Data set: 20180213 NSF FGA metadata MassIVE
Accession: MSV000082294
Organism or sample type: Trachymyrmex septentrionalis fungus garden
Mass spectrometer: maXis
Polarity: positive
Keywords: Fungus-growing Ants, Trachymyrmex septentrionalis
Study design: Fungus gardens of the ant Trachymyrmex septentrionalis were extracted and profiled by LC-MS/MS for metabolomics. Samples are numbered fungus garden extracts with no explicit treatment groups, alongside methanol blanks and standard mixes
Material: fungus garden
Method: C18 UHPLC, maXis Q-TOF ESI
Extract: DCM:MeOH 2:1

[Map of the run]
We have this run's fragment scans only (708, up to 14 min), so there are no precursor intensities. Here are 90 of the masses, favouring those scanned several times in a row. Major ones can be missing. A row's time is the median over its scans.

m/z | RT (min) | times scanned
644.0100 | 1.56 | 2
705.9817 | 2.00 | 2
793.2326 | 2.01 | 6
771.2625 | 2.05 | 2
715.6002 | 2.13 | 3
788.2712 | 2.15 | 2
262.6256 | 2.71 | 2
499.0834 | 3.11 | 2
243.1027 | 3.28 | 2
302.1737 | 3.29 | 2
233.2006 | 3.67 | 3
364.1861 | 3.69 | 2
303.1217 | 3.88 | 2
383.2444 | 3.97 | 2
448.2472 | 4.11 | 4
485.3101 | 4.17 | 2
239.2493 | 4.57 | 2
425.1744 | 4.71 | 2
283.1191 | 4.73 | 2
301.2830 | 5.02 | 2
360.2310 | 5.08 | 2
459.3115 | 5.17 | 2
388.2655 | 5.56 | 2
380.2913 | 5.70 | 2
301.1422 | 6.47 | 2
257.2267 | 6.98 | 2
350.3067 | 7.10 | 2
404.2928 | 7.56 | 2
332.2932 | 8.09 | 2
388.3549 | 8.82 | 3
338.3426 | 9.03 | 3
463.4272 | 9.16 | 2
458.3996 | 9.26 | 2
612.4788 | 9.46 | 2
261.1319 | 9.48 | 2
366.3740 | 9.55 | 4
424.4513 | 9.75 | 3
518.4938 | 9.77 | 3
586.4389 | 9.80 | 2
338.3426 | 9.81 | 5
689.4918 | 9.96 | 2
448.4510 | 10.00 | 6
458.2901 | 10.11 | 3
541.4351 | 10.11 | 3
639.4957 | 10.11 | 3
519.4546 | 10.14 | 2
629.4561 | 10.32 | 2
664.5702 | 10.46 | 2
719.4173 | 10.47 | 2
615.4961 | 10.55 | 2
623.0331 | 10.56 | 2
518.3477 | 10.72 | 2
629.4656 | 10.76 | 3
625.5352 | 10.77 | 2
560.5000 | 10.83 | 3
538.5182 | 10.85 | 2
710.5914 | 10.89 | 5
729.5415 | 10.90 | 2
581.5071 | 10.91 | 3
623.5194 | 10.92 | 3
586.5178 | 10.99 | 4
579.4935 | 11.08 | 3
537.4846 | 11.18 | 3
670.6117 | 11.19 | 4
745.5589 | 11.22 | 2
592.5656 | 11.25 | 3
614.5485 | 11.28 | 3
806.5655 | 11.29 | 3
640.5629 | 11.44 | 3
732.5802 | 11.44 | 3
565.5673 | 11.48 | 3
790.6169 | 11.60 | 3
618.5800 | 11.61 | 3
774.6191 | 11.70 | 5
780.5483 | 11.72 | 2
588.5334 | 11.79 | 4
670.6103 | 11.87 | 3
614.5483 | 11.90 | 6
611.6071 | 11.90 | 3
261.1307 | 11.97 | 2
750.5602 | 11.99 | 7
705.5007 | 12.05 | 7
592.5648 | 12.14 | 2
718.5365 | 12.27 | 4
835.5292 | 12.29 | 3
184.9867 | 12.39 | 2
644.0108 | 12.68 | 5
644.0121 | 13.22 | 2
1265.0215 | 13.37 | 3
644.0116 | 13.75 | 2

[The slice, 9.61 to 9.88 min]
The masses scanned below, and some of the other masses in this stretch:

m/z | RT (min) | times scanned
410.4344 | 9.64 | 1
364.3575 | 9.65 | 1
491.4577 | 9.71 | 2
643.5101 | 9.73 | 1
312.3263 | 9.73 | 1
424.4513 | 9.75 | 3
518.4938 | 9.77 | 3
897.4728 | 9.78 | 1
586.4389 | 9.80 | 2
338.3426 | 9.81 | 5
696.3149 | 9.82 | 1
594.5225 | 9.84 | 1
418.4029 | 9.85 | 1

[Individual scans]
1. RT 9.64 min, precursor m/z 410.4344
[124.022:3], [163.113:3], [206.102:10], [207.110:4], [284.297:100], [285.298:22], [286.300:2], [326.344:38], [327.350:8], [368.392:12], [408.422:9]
Ion formula C27H56NO+; adduct and structure open. This scan alone may not settle the call.

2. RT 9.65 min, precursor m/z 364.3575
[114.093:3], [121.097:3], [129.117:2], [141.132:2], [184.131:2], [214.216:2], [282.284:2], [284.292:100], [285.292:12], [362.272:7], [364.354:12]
Candidate ion formulas, none certain: C24H46NO+, score 0.41.

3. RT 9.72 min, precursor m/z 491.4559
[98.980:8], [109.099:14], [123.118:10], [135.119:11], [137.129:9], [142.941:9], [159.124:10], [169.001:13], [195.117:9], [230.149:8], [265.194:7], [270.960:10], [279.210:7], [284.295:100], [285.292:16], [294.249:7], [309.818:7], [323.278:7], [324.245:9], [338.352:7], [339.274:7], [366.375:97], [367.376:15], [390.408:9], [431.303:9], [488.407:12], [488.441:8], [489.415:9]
Tentative composition C31H59N2O2+. Estimated probability 0.54.
Fragment ions:
123.118: C9H15+
195.117: C15H15+
265.194: C20H25+
284.295: C18H38NO+
285.292: C17H37N2O+
366.375: C24H48NO+
390.408: C27H52N+
Candidates, with the chance of each:
N-cyclohexyl-N-(cyclohexylcarbamoyl)octadecanamide, CCCCCCCCCCCCCCCCCC(=O)N(C(=O)NC1CCCCC1)C1CCCCC1 as [M+H]+, p=0.13
CC(C)CCCC(C)C1CCC2C3CCC4CC5(CCC4(C)C3CCC12C)OCC(C)(C)N5O as [M+NH4]+, p=0.06
none of these, p=0.81

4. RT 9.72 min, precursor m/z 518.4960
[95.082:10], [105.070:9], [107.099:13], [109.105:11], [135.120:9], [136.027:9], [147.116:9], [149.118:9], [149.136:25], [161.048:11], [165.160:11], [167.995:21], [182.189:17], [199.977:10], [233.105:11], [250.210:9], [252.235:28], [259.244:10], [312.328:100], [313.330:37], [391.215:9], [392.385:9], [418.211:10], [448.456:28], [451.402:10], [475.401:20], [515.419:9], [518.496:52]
Tentative composition C34H64NO2+. This scan alone may not settle the call.

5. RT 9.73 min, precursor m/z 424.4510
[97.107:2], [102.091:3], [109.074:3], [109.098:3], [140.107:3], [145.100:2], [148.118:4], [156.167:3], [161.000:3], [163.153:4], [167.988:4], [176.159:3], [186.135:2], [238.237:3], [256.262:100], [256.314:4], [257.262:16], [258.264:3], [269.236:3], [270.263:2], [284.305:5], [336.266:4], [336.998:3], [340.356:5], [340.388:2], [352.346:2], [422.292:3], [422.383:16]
C28H58NO+; most likely C28H57NO as [M+H]+. No structure assigned. Estimated probability 0.84.
Fragment ions:
256.262: C16H34NO+
340.356: C22H46NO+
Candidates for C28H57NO [M+H]+, with the chance of each:
N-dodecylhexadecanamide, CCCCCCCCCCCCCCCC(=O)NCCCCCCCCCCCC, p=0.20
none of these, p=0.80

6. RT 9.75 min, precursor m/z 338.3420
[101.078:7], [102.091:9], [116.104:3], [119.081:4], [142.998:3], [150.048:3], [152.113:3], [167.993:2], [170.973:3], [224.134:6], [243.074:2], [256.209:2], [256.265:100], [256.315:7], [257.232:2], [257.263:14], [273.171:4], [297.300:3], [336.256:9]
Tentative composition C22H44NO+. This scan alone may not settle the call. Estimated probability 0.81.
Fragment ions:
102.091: C5H12NO+
256.265: C16H34NO+

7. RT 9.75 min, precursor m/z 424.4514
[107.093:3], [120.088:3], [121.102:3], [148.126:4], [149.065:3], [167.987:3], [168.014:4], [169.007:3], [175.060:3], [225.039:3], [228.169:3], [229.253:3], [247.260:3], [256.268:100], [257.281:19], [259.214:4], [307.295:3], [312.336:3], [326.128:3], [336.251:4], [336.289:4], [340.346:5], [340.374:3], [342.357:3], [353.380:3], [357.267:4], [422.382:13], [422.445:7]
Tentative composition C28H58NO+. Some main peaks are unassigned, so the spectrum may be mixed.

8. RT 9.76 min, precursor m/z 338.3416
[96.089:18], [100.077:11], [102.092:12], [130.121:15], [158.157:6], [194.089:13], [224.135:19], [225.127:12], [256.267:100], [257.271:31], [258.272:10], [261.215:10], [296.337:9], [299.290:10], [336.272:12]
Tentative composition C22H44NO+. Some main peaks are unassigned, so the spectrum may be mixed.

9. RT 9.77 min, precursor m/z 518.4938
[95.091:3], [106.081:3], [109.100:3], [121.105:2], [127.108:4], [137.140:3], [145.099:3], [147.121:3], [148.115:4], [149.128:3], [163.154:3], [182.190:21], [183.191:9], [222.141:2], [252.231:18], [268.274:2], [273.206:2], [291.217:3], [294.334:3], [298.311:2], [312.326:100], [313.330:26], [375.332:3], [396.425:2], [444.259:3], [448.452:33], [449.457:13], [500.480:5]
Tentative composition C34H64NO2+. This scan alone may not settle the call. Estimated probability 0.73.
Fragment ions:
182.190: C12H24N+
252.231: C16H30NO+
312.326: C20H42NO+
448.452: C30H58NO+
500.480: C34H62NO+

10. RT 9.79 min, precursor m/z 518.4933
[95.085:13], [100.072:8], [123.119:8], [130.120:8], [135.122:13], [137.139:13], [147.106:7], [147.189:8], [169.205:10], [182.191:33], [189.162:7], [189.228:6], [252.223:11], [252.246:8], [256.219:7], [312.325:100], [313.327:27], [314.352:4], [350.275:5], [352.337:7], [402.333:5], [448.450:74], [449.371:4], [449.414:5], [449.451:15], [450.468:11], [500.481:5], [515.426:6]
Tentative composition C34H64NO2+. Estimated probability 0.55.
Fragment ions:
95.085: C7H11+
182.191: C12H24N+
189.162: C14H21+
312.325: C20H42NO+
448.450: C30H58NO+
450.468: C30H60NO+
500.481: C34H62NO+

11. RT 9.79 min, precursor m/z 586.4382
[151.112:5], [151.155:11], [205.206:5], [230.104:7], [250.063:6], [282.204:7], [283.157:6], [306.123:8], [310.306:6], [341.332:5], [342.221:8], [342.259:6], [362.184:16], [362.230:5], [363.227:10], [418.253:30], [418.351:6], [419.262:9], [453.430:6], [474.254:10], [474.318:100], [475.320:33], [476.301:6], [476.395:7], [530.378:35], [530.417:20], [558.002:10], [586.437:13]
Tentative composition C36H61NO3P+. This scan alone may not settle the call.

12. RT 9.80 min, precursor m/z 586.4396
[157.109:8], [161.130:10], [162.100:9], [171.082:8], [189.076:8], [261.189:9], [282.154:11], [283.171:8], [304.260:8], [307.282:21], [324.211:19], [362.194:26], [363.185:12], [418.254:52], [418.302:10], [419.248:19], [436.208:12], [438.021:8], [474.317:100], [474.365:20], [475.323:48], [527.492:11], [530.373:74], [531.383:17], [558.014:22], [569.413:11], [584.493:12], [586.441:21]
Tentative composition C36H61NO3P+. This scan alone may not settle the call.

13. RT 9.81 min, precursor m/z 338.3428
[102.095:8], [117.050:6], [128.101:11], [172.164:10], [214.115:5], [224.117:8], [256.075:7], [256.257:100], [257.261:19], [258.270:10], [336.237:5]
Tentative composition C22H44NO+. This scan alone may not settle the call. Some main peaks are unassigned, so the spectrum may be mixed.

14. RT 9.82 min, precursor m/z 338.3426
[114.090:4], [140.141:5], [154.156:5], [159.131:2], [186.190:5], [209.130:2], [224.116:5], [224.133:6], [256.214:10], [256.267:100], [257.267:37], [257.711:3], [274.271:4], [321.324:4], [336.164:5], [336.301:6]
Ion formula C22H44NO+; adduct and structure open. This scan alone may not settle the call. Some main peaks are unassigned, so the spectrum may be mixed.

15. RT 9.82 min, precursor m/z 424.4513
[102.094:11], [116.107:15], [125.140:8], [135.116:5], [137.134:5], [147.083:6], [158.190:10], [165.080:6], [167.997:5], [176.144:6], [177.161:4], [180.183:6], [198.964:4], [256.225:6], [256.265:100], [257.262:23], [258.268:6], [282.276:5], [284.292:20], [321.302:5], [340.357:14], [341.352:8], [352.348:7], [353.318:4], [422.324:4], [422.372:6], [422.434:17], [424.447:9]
[M+H]+ of C28H57NO; probably N-dodecylhexadecanamide, CCCCCCCCCCCCCCCC(=O)NCCCCCCCCCCCC or a near isomer. Estimated probability 0.71. Class: Fatty Acyls.
Fragment ions:
116.107: C6H14NO+
135.116: C10H15+
158.190: C10H24N+
256.265: C16H34NO+
282.276: C18H36NO+
284.292: C18H38NO+
340.357: C22H46NO+
424.447: C28H58NO+ precursor

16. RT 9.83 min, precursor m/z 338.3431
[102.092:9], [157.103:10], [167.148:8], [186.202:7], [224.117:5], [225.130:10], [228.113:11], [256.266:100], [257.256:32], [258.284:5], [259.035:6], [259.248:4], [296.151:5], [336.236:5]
Ion formula C22H44NO+; adduct and structure open. This scan alone may not settle the call.

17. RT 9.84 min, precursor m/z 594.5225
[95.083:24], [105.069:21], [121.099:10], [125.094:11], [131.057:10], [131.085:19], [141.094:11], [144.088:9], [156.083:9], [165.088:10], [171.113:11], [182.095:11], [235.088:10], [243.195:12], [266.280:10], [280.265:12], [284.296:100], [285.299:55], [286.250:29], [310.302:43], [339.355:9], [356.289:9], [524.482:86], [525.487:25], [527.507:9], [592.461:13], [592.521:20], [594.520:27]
Fragments with one fitting formula: 131.085 C10H11+, 105.069 C8H9+.

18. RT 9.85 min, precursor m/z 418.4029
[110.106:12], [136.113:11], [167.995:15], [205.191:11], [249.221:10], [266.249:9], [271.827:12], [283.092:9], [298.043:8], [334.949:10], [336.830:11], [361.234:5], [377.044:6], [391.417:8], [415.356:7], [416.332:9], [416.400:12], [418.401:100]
Tentative composition C26H53NNaO+. Another ion of the same compound would help confirm this.

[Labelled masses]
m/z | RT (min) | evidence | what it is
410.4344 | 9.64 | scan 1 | probably C27H56NO+
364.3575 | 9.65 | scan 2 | unassigned
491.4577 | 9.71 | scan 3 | tentatively C31H59N2O2+
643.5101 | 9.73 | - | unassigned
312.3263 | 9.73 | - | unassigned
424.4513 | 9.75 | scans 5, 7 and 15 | likely N-dodecylhexadecanamide or an isomer, C28H57NO [M+H]+, usually a lab contaminant
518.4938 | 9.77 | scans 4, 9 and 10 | tentatively C34H64NO2+
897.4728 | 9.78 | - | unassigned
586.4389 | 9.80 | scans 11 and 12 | tentatively C36H61NO3P+
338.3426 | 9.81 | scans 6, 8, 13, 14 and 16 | tentatively C22H44NO+
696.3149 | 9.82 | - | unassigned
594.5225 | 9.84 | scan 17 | unassigned
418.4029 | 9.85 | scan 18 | tentatively C26H53NNaO+